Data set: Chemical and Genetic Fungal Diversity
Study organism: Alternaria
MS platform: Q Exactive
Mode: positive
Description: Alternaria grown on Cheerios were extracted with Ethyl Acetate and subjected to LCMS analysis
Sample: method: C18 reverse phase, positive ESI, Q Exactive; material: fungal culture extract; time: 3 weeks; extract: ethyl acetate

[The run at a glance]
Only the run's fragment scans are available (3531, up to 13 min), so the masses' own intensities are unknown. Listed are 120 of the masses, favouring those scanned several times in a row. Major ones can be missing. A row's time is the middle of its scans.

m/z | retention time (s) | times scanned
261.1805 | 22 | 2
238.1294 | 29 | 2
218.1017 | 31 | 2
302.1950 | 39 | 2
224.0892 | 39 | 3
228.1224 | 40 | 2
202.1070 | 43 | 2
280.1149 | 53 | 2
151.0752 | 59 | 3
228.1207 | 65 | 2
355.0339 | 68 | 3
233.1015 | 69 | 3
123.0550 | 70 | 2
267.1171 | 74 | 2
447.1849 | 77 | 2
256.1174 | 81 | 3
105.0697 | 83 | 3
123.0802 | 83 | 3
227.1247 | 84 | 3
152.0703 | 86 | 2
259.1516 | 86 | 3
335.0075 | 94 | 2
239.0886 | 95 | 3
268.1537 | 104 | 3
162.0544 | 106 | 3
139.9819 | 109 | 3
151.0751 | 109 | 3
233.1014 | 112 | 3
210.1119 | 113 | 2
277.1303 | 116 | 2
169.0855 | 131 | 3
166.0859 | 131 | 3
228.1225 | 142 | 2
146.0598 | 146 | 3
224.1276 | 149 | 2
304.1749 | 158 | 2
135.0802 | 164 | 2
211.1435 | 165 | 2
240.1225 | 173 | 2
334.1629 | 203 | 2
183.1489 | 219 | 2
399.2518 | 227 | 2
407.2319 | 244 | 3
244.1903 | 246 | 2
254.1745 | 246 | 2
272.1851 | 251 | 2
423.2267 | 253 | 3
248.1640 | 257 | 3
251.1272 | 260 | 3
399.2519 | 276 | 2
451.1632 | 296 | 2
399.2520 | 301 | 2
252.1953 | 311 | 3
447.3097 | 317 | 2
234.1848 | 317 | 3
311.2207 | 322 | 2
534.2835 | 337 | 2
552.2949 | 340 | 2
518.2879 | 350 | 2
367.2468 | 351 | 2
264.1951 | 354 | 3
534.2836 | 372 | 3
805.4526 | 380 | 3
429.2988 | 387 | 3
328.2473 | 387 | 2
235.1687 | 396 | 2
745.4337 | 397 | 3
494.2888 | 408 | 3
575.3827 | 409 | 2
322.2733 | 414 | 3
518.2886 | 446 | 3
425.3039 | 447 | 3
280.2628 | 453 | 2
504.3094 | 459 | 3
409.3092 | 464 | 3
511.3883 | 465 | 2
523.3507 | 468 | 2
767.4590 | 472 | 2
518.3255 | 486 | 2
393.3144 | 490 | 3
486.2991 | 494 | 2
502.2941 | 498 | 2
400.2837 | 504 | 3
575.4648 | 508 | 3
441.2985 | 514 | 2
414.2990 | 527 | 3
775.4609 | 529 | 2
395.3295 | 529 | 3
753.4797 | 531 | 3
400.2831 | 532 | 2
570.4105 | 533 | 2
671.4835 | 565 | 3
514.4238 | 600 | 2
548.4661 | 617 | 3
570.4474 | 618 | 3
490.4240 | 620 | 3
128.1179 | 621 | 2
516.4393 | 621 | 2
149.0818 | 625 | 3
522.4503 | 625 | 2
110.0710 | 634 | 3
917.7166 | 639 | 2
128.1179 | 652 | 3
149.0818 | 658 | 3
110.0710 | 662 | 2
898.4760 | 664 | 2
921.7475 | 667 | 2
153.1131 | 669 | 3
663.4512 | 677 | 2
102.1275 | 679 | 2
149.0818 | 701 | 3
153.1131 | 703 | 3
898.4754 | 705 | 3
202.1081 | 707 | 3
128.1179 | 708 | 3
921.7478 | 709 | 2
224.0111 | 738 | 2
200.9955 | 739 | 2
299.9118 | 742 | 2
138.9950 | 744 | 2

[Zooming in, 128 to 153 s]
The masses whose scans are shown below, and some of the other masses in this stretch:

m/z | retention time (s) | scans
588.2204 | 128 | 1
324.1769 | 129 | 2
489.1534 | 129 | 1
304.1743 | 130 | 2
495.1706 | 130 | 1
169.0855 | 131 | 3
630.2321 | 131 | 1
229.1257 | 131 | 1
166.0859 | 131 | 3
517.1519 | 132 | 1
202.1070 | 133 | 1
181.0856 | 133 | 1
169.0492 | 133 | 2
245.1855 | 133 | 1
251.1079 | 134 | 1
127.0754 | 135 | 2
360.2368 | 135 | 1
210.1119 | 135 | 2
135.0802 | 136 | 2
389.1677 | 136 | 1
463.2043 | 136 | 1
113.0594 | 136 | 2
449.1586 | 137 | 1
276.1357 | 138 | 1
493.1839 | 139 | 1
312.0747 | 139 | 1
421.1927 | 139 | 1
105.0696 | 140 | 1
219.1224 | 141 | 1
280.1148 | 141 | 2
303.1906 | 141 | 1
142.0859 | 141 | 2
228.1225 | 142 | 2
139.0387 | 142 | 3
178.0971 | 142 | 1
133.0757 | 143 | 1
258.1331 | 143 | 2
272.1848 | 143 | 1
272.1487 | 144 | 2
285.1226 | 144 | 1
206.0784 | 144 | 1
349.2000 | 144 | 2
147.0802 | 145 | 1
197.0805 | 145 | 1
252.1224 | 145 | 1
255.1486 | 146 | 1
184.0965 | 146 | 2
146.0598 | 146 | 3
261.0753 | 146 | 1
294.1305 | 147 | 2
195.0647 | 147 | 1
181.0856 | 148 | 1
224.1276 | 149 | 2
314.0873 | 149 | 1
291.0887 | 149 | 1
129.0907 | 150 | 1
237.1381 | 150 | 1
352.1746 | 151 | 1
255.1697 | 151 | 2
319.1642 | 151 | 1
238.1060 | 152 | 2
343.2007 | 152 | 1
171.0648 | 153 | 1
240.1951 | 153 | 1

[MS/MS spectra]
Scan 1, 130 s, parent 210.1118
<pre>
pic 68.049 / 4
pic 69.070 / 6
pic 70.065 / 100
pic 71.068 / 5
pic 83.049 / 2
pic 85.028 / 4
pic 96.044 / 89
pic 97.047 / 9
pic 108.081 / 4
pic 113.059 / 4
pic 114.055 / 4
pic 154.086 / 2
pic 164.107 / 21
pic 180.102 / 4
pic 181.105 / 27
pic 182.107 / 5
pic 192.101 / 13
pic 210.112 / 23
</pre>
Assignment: The ion is C11H16NO3+. (p = 1.00).
Fragment ions:
  68.049 C4H6N+
  69.070 C5H9+
  70.065 C4H8N+
  85.028 C4H5O2+
  96.044 C5H6NO+
  113.059 C6H9O2+ loss of C5H7NO
  164.107 C10H14NO+ loss of CH2O2
  192.101 C11H14NO2+ loss of H2O
  210.112 C11H16NO3+ (precursor)

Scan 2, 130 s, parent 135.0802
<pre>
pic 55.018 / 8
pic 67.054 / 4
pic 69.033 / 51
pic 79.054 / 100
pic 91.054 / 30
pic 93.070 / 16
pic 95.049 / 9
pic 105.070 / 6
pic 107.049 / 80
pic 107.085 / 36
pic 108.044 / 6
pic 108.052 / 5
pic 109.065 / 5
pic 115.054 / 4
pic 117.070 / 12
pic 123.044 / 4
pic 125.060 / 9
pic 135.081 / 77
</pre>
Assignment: The ion is C9H11O+. (p = 1.00).
Fragment ions:
  55.018 C3H3O+ loss of C6H8
  67.054 C5H7+ loss of C4H4O
  69.033 C4H5O+ loss of C5H6
  79.054 C6H7+ loss of C3H4O
  91.054 C7H7+ loss of C2H4O
  93.070 C7H9+ loss of C2H2O
  95.049 C6H7O+ loss of C3H4
  105.070 C8H9+ loss of CH2O
  107.049 C7H7O+ loss of C2H4
  107.085 C8H11+ loss of CO
  109.065 C7H9O+ loss of C2H2
  117.070 C9H9+ loss of H2O
  135.081 C9H11O+ (precursor)

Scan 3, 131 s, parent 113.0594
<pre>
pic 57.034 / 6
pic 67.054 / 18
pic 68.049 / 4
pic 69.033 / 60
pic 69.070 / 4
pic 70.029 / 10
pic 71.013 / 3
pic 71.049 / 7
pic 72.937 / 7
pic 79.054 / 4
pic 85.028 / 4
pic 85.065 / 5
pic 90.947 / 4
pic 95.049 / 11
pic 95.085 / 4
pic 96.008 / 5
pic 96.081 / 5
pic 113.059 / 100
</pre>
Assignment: The ion is C6H9O2+. (p = 1.00).
Chance of each structure for C6H10O3 [M+H-H2O]+:
  (Hydroxyethyl)methacrylate, C=C(C)C(=O)OCCO (14%)
  something else (86%)
Fragment ions:
  57.034 C3H5O+ loss of C3H4O
  67.054 C5H7+ loss of CH2O2
  69.033 C4H5O+ loss of C2H4O
  69.070 C5H9+ loss of CO2
  71.013 C3H3O2+ loss of C3H6
  71.049 C4H7O+ loss of C2H2O
  85.028 C4H5O2+ loss of C2H4
  85.065 C5H9O+ loss of CO
  95.049 C6H7O+ loss of H2O
  113.059 C6H9O2+ (precursor)

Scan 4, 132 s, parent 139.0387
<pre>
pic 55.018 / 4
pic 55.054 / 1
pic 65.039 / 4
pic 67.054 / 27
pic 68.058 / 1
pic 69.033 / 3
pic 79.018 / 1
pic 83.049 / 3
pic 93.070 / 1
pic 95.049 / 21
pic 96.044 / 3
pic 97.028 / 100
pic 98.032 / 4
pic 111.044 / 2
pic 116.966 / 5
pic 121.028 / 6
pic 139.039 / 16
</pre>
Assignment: The ion is C7H7O3+. (p = 0.98).
Fragment ions:
  65.039 C5H5+ loss of C2H2O3
  67.054 C5H7+ loss of C2O3
  95.049 C6H7O+ loss of CO2
  97.028 C5H5O2+ loss of C2H2O
  121.028 C7H5O2+ loss of H2O
  139.039 C7H7O3+ (precursor)

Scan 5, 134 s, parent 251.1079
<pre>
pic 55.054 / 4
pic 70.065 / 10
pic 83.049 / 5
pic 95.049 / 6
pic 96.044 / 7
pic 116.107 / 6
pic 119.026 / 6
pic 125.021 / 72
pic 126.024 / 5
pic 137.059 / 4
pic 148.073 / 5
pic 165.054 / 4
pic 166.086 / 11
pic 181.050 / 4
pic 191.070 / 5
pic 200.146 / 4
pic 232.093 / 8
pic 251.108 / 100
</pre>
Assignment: Low-mass fragments fit 95.049 C6H7O+, 83.049 C5H7O+, 55.054 C4H7+.

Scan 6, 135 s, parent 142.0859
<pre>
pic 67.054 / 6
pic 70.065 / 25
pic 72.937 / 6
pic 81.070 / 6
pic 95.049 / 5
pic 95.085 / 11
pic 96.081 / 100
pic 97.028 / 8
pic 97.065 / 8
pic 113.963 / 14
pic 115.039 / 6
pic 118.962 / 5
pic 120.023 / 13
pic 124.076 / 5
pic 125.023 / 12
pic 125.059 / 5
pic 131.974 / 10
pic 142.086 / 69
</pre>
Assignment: The ion is C7H12NO2+. (p = 1.00).
Fragment ions:
  67.054 C5H7+ loss of C2H5NO2
  70.065 C4H8N+ loss of C3H4O2
  81.070 C6H9+ loss of CH3NO2
  95.049 C6H7O+ loss of CH5NO
  96.081 C6H10N+ loss of CH2O2
  97.028 C5H5O2+ loss of C2H7N
  97.065 C6H9O+ loss of CH3NO
  124.076 C7H10NO+ loss of H2O
  125.059 C7H9O2+ loss of NH3
  142.086 C7H12NO2+ (precursor)

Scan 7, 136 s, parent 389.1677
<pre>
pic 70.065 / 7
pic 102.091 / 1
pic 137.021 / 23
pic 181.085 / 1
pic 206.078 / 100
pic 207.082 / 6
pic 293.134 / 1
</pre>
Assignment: Best ion formula, uncertain: C18H26N2NaO6+. (p = 0.84).
Fragment ions:
  70.065 C4H8N+
  137.021 C5H6NaO3+
  206.078 C9H13NNaO3+

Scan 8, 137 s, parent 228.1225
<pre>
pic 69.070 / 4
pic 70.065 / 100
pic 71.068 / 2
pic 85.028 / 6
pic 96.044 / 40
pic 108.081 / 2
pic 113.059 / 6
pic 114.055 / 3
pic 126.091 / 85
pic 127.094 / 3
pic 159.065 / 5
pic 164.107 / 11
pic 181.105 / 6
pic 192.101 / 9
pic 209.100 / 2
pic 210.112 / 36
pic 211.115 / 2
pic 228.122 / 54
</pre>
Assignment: C11H18NO4+; most likely C11H17NO4 as [M+H]+. No structure assigned. (p = 0.86).
Fragment ions:
  70.065 C4H8N+
  85.028 C4H5O2+
  96.044 C5H6NO+
  113.059 C6H9O2+
  126.091 C7H12NO+
  159.065 C7H11O4+ loss of C4H7N
  164.107 C10H14NO+ loss of CH2O2 + H2O
  192.101 C11H14NO2+ loss of 2 H2O
  210.112 C11H16NO3+ loss of H2O
  228.122 C11H18NO4+ (precursor)

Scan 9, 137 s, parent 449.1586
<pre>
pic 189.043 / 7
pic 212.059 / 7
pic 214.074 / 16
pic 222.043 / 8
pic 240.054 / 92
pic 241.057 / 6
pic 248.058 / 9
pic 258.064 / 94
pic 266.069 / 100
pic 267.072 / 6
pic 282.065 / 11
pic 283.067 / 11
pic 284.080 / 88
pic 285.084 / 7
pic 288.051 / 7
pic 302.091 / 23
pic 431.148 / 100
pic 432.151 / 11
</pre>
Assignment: Precursor loses H2O to 431.148.

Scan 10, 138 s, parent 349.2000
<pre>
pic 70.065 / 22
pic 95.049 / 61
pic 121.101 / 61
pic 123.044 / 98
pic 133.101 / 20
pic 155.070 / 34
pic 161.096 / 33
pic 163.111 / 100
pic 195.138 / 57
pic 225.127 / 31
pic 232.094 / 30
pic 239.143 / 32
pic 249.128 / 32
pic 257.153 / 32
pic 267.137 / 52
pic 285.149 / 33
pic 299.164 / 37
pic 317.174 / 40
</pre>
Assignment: Formula only (level 4): ion C20H29O5+; adduct uncertain.
Fragment ions:
  95.049 C6H7O+
  121.101 C9H13+
  123.044 C7H7O2+
  133.101 C10H13+
  155.070 C8H11O3+
  161.096 C11H13O+
  163.111 C11H15O+
  195.138 C12H19O2+
  239.143 C17H19O+
  249.128 C18H17O+
  257.153 C17H21O2+ loss of C3H8O3
  267.137 C18H19O2+
  285.149 C18H21O3+
  299.164 C19H23O3+
  317.174 C19H25O4+ loss of CH4O

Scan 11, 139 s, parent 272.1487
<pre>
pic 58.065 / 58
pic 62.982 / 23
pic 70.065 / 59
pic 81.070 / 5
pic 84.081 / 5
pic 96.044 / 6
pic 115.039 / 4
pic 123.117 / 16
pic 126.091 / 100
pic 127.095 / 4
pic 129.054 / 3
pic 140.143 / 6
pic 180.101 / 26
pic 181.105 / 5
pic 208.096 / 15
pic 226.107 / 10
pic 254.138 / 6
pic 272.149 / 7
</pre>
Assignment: C13H22NO5+; most likely C13H21NO5 as [M+H]+. No structure assigned. (p = 0.73).
Fragment ions:
  58.065 C3H8N+
  70.065 C4H8N+
  81.070 C6H9+
  84.081 C5H10N+
  96.044 C5H6NO+
  123.117 C9H15+
  126.091 C7H12NO+
  140.143 C9H18N+
  180.101 C10H14NO2+ loss of C3H8O3
  208.096 C11H14NO3+
  226.107 C11H16NO4+ loss of C2H6O
  254.138 C13H20NO4+ loss of H2O
  272.149 C13H22NO5+ (precursor)

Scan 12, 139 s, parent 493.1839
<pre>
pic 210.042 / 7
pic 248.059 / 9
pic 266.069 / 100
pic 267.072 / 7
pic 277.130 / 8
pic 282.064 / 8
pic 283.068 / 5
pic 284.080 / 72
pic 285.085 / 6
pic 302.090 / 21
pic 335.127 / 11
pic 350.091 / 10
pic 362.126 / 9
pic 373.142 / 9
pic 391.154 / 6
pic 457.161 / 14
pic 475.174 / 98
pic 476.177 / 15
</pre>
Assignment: Probably not a sample metabolite as such: calcium adduct ion, CaC16H39NO11S+. (p = 0.51)

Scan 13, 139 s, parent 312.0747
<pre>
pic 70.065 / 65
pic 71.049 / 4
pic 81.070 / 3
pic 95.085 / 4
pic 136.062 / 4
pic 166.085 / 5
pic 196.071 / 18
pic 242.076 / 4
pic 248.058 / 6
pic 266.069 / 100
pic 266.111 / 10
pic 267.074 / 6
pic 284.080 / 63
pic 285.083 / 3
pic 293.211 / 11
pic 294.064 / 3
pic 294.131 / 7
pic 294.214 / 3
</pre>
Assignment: Ranked ion formulas (unconfirmed): C10H18NO8S+, score 0.09. Precursor loses CO to 284.080, CH2O2 to 266.069. Low-mass fragments fit 70.065 C4H8N+. Commonly read as 70.065 (proline immonium), though other structures fit.

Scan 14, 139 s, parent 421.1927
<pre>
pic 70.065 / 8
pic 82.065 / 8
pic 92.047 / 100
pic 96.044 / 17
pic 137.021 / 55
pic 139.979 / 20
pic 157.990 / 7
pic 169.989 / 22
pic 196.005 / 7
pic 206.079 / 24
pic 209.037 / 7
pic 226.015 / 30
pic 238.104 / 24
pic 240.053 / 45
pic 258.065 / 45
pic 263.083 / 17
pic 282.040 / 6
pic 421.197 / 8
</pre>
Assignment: Low-mass fragments fit 96.044 C5H6NO+, 82.065 C5H8N+, 70.065 C4H8N+.

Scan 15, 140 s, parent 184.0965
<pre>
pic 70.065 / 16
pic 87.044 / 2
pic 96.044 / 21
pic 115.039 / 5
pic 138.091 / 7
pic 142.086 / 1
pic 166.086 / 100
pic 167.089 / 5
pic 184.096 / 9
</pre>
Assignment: The ion is C9H14NO3+. (p = 1.00).
Fragment ions:
  70.065 C4H8N+
  96.044 C5H6NO+ loss of C4H8O2
  115.039 C5H7O3+ loss of C4H7N
  138.091 C8H12NO+ loss of CH2O2
  166.086 C9H12NO2+ loss of H2O
  184.096 C9H14NO3+ (precursor)

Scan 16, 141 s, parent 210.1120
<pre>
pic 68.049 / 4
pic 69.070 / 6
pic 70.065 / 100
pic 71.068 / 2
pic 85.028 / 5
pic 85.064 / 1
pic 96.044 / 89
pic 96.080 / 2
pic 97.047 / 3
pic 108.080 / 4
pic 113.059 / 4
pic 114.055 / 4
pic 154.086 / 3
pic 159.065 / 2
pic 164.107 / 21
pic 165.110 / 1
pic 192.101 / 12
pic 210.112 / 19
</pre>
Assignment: The ion is C11H16NO3+. (p = 1.00).
Fragment ions:
  69.070 C5H9+
  70.065 C4H8N+
  85.028 C4H5O2+
  96.044 C5H6NO+
  108.080 C7H10N+
  113.059 C6H9O2+ loss of C5H7NO
  164.107 C10H14NO+ loss of CH2O2
  192.101 C11H14NO2+ loss of H2O
  210.112 C11H16NO3+ (precursor)

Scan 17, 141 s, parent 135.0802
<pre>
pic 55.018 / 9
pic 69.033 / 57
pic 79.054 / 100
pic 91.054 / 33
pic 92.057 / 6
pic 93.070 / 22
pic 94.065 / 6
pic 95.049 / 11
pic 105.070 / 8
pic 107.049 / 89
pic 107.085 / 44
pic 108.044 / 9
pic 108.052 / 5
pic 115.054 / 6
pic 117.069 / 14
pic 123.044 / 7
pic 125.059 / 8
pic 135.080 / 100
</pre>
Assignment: The ion is C9H11O+. (p = 1.00).
Fragment ions:
  55.018 C3H3O+ loss of C6H8
  69.033 C4H5O+ loss of C5H6
  79.054 C6H7+ loss of C3H4O
  91.054 C7H7+ loss of C2H4O
  93.070 C7H9+ loss of C2H2O
  95.049 C6H7O+ loss of C3H4
  105.070 C8H9+ loss of CH2O
  107.049 C7H7O+ loss of C2H4
  107.085 C8H11+ loss of CO
  117.069 C9H9+ loss of H2O
  135.080 C9H11O+ (precursor)

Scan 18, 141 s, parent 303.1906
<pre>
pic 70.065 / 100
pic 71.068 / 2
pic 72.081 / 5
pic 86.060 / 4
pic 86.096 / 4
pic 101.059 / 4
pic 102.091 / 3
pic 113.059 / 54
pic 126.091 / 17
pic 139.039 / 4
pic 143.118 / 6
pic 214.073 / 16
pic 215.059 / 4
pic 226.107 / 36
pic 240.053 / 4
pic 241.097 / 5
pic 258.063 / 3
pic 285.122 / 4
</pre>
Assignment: Best ion formula, uncertain: C14H27N2O5+. (p = 0.76).
Fragment ions:
  70.065 C4H8N+
  72.081 C4H10N+
  86.060 C4H8NO+
  113.059 C6H9O2+
  126.091 C7H12NO+
  139.039 C7H7O3+
  143.118 C7H15N2O+
  226.107 C11H16NO4+

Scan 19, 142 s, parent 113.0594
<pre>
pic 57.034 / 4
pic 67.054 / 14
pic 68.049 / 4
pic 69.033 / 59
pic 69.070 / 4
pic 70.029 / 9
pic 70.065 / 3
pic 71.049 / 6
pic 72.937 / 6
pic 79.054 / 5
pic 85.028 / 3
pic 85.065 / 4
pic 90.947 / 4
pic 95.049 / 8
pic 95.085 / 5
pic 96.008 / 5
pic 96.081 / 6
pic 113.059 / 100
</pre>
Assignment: The ion is C6H9O2+. Possibly formed in the source. (p = 1.00).
Fragment ions:
  57.034 C3H5O+ loss of C3H4O
  67.054 C5H7+ loss of CH2O2
  69.033 C4H5O+ loss of C2H4O
  69.070 C5H9+ loss of CO2
  71.049 C4H7O+ loss of C2H2O
  85.028 C4H5O2+ loss of C2H4
  85.065 C5H9O+ loss of CO
  95.049 C6H7O+ loss of H2O
  113.059 C6H9O2+ (precursor)

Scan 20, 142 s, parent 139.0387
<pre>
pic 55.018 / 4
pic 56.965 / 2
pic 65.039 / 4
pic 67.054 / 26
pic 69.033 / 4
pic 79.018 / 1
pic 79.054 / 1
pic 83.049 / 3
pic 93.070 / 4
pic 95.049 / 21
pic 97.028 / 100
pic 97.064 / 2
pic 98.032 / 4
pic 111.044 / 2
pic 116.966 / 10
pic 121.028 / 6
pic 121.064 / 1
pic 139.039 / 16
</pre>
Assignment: The ion is C7H7O3+. (p = 0.98).
Fragment ions:
  55.018 C3H3O+ loss of C4H4O2
  65.039 C5H5+ loss of C2H2O3
  67.054 C5H7+ loss of C2O3
  95.049 C6H7O+ loss of CO2
  97.028 C5H5O2+ loss of C2H2O
  121.028 C7H5O2+ loss of H2O
  139.039 C7H7O3+ (precursor)

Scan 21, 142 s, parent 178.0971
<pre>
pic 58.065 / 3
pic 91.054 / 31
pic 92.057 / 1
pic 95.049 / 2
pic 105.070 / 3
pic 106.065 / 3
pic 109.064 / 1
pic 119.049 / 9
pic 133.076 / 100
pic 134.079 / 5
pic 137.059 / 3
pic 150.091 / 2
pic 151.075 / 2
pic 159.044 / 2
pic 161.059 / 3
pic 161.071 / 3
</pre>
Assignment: C9H12N3O+; most likely C9H11N3O as [M+H]+. No structure assigned. (p = 0.71).
Fragment ions:
  91.054 C7H7+ loss of C2H5N3O
  119.049 C8H7O+ loss of CH5N3
  133.076 C8H9N2+ loss of CH3NO

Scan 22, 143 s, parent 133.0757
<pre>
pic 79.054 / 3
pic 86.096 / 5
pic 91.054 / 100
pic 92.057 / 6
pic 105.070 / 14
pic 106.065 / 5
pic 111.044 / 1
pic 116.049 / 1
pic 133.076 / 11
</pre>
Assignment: The ion is C8H9N2+. (p = 1.00).
Fragment ions:
  91.054 C7H7+ loss of CH2N2
  106.065 C7H8N+ loss of HCN
  133.076 C8H9N2+ (precursor)

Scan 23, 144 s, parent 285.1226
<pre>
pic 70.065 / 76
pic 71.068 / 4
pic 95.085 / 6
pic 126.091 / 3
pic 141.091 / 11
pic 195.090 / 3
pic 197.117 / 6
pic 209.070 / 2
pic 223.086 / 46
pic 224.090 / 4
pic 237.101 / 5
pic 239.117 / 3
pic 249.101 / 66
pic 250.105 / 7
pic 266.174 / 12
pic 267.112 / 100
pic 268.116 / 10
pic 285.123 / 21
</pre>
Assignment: C16H17N2O3+; most likely C16H16N2O3 as [M+H]+. No structure assigned. (p = 0.98).
Fragment ions:
  70.065 C4H8N+
  95.085 C7H11+
  141.091 C8H13O2+
  223.086 C14H11N2O+ loss of C2H6O2
  237.101 C15H13N2O+ loss of CH4O2
  249.101 C16H13N2O+ loss of 2 H2O
  267.112 C16H15N2O2+ loss of H2O
  285.123 C16H17N2O3+ (precursor)

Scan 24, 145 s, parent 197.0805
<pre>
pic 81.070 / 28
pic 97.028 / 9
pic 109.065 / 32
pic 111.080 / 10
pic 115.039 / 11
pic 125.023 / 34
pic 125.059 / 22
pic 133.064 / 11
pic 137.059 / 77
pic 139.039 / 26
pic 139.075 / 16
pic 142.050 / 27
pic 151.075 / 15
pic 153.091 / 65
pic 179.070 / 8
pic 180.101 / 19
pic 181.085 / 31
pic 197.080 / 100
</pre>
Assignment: The ion is C10H13O4+. (p = 1.00).
Fragment ions:
  81.070 C6H9+
  97.028 C5H5O2+
  109.065 C7H9O+ loss of C3H4O3
  111.080 C7H11O+ loss of C3H2O3
  115.039 C5H7O3+ loss of C5H6O
  125.023 C6H5O3+ loss of C4H8O
  125.059 C7H9O2+ loss of C3H4O2
  133.064 C9H9O+ loss of CH2O2 + H2O
  137.059 C8H9O2+ loss of C2H4O2
  139.039 C7H7O3+ loss of C3H6O
  139.075 C8H11O2+ loss of C2H2O2
  151.075 C9H11O2+ loss of CH2O2
  153.091 C9H13O2+ loss of CO2
  179.070 C10H11O3+ loss of H2O
  197.080 C10H13O4+ (precursor)

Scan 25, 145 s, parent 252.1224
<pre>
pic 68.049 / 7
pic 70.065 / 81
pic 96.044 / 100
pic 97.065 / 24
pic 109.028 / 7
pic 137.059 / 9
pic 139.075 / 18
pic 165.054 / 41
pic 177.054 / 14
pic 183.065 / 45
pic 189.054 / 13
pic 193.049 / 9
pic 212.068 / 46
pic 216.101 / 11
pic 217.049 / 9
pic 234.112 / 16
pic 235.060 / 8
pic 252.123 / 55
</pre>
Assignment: C13H18NO4+; most likely C13H17NO4 as [M+H]+. No structure assigned. (p = 0.94).
Fragment ions:
  68.049 C4H6N+
  70.065 C4H8N+
  96.044 C5H6NO+
  97.065 C6H9O+
  109.028 C6H5O2+
  137.059 C8H9O2+
  139.075 C8H11O2+
  165.054 C9H9O3+ loss of C4H9NO
  177.054 C10H9O3+ loss of C3H9NO
  183.065 C9H11O4+ loss of C4H7N
  189.054 C11H9O3+
  193.049 C10H9O4+ loss of C3H9N
  216.101 C13H14NO2+ loss of 2 H2O
  234.112 C13H16NO3+ loss of H2O
  252.123 C13H18NO4+ (precursor)

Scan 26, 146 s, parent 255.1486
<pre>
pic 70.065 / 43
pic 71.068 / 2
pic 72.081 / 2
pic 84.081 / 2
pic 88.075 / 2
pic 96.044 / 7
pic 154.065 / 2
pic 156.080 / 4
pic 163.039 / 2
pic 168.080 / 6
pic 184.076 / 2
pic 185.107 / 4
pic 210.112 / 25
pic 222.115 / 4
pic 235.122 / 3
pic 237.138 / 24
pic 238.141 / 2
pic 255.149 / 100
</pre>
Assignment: C16H19N2O+; most likely C16H18N2O as [M+H]+. No structure assigned. (p = 0.85). Class: Ergoline and derivatives.
Fragment ions:
  70.065 C4H8N+
  72.081 C4H10N+
  84.081 C5H10N+
  88.075 C4H10NO+
  96.044 C5H6NO+
  156.080 C11H10N+ loss of C5H9NO
  168.080 C12H10N+ loss of C4H9NO
  184.076 C12H10NO+ loss of C4H9N
  185.107 C12H13N2+ loss of C4H6O
  237.138 C16H17N2+ loss of H2O
  255.149 C16H19N2O+ (precursor)

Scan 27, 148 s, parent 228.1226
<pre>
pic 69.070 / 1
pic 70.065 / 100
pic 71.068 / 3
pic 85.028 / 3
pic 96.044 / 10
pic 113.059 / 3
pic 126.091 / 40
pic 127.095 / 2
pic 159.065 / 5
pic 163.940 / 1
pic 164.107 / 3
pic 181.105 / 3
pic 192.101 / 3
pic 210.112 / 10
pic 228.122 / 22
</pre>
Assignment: C11H18NO4+; most likely C11H17NO4 as [M+H]+. No structure assigned. (p = 0.86).
Fragment ions:
  70.065 C4H8N+
  96.044 C5H6NO+
  126.091 C7H12NO+
  159.065 C7H11O4+ loss of C4H7N
  210.112 C11H16NO3+ loss of H2O
  228.122 C11H18NO4+ (precursor)

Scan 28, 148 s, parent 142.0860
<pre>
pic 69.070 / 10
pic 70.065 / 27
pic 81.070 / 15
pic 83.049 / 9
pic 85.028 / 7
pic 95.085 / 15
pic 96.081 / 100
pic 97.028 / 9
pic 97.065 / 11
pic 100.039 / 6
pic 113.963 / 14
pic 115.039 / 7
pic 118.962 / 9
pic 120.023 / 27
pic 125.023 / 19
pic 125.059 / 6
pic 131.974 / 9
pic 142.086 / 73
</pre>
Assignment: The ion is C7H12NO2+. (p = 1.00).
Fragment ions:
  69.070 C5H9+ loss of C2H3NO2
  70.065 C4H8N+ loss of C3H4O2
  81.070 C6H9+ loss of CH3NO2
  83.049 C5H7O+ loss of C2H5NO
  85.028 C4H5O2+ loss of C3H7N
  96.081 C6H10N+ loss of CH2O2
  97.028 C5H5O2+ loss of C2H7N
  97.065 C6H9O+ loss of CH3NO
  100.039 C4H6NO2+ loss of C3H6
  125.059 C7H9O2+ loss of NH3
  142.086 C7H12NO2+ (precursor)

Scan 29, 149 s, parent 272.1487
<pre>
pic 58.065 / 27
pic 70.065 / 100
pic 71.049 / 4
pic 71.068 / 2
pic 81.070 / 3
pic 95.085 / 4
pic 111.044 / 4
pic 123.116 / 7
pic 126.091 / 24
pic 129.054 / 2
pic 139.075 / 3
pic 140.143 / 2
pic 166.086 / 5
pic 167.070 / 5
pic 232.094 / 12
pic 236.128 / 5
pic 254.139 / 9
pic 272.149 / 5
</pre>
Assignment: The ion is C13H22NO5+. (p = 0.98).
Fragment ions:
  58.065 C3H8N+
  70.065 C4H8N+
  123.116 C9H15+
  126.091 C7H12NO+
  166.086 C9H12NO2+
  167.070 C9H11O3+
  236.128 C13H18NO3+ loss of 2 H2O
  254.139 C13H20NO4+ loss of H2O
  272.149 C13H22NO5+ (precursor)

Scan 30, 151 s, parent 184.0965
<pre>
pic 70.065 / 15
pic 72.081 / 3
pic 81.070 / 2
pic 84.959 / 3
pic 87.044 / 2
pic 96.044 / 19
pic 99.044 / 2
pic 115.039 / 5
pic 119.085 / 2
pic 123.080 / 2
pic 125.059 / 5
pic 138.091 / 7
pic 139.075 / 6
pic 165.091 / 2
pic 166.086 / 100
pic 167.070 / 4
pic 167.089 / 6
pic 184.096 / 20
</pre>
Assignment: C9H14NO3+; most likely C9H13NO3 as [M+H]+. No structure assigned. (p = 0.79).
Chance of each structure for C9H13NO3 [M+H]+:
  3-Aipta, CC(=O)C1=C(O)C(C(C)C)NC1=O (16%)
  something else (84%)
Fragment ions:
  70.065 C4H8N+
  96.044 C5H6NO+ loss of C4H8O2
  115.039 C5H7O3+ loss of C4H7N
  125.059 C7H9O2+ loss of C2H5NO
  138.091 C8H12NO+ loss of CH2O2
  139.075 C8H11O2+ loss of CH3NO
  166.086 C9H12NO2+ loss of H2O
  184.096 C9H14NO3+ (precursor)

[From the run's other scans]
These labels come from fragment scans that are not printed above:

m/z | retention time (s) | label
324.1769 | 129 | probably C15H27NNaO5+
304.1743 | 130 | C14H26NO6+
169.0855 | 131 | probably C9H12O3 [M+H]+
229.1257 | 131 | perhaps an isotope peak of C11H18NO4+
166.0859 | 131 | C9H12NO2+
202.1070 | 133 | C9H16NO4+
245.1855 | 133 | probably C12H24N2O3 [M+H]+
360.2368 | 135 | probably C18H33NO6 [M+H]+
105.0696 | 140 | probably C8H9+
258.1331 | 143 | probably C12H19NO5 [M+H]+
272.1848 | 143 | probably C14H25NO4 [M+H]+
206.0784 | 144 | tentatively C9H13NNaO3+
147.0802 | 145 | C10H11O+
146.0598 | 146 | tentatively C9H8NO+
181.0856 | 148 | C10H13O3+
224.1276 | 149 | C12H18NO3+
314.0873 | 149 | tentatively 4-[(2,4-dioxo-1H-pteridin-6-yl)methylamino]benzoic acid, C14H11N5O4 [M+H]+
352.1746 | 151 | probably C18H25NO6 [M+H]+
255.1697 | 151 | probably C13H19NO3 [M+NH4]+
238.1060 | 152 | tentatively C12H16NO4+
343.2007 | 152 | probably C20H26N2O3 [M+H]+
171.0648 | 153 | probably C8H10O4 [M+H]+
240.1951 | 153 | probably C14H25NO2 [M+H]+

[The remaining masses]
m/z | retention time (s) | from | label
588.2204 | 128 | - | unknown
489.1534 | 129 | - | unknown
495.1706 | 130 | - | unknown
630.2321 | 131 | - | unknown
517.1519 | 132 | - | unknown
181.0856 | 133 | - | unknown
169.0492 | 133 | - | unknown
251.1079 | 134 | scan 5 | unknown
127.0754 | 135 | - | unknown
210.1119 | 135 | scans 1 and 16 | C11H16NO3+
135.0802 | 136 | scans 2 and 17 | C9H11O+
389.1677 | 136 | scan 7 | tentatively C18H26N2NaO6+
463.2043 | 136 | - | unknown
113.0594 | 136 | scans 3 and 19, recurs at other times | C6H9O2+ (perhaps background, or a peak's tail)
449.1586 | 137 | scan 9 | unknown
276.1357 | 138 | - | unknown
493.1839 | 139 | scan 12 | probably a calcium adduct ion
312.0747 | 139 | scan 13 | unknown
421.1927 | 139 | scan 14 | unknown
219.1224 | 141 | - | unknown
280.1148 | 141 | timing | probably [M+Na]+ of the molecule that gives 258.1331 (C12H19NO5)
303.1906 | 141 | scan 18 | tentatively C14H27N2O5+
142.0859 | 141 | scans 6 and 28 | C7H12NO2+
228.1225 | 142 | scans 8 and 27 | probably C11H17NO4 [M+H]+
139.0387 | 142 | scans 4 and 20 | C7H7O3+
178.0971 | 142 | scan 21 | probably C9H11N3O [M+H]+
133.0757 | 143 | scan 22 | C8H9N2+
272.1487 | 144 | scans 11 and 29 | probably C13H21NO5 [M+H]+
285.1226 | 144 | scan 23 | probably C16H16N2O3 [M+H]+
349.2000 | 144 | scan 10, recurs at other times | C20H29O5+ (perhaps background, or a peak's tail)
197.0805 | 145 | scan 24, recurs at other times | C10H13O4+ (perhaps background, or a peak's tail)
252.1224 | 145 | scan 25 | probably C13H17NO4 [M+H]+
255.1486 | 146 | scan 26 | probably C16H18N2O [M+H]+
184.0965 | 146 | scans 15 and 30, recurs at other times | probably C9H13NO3 [M+H]+ (perhaps background, or a peak's tail)
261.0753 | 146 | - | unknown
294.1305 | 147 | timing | probably [M+Na]+ of the molecule that gives 272.1487 (C13H21NO5)
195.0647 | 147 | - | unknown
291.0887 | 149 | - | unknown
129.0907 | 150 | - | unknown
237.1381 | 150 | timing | probably [M+H-H2O]+ of the molecule that gives 255.1486 (C16H18N2O)
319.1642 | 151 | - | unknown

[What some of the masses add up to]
- At 143 s, 2 masses probably come from one molecule, C12H19NO5: 258.1331 [M+H]+ and 280.1148 [M+Na]+.
- At 144 s, 2 masses probably come from one molecule, C13H21NO5: 272.1487 [M+H]+ and 294.1305 [M+Na]+.
- At 146 s, 2 masses probably come from one molecule, C16H18N2O: 255.1486 [M+H]+ and 237.1381 [M+H-H2O]+.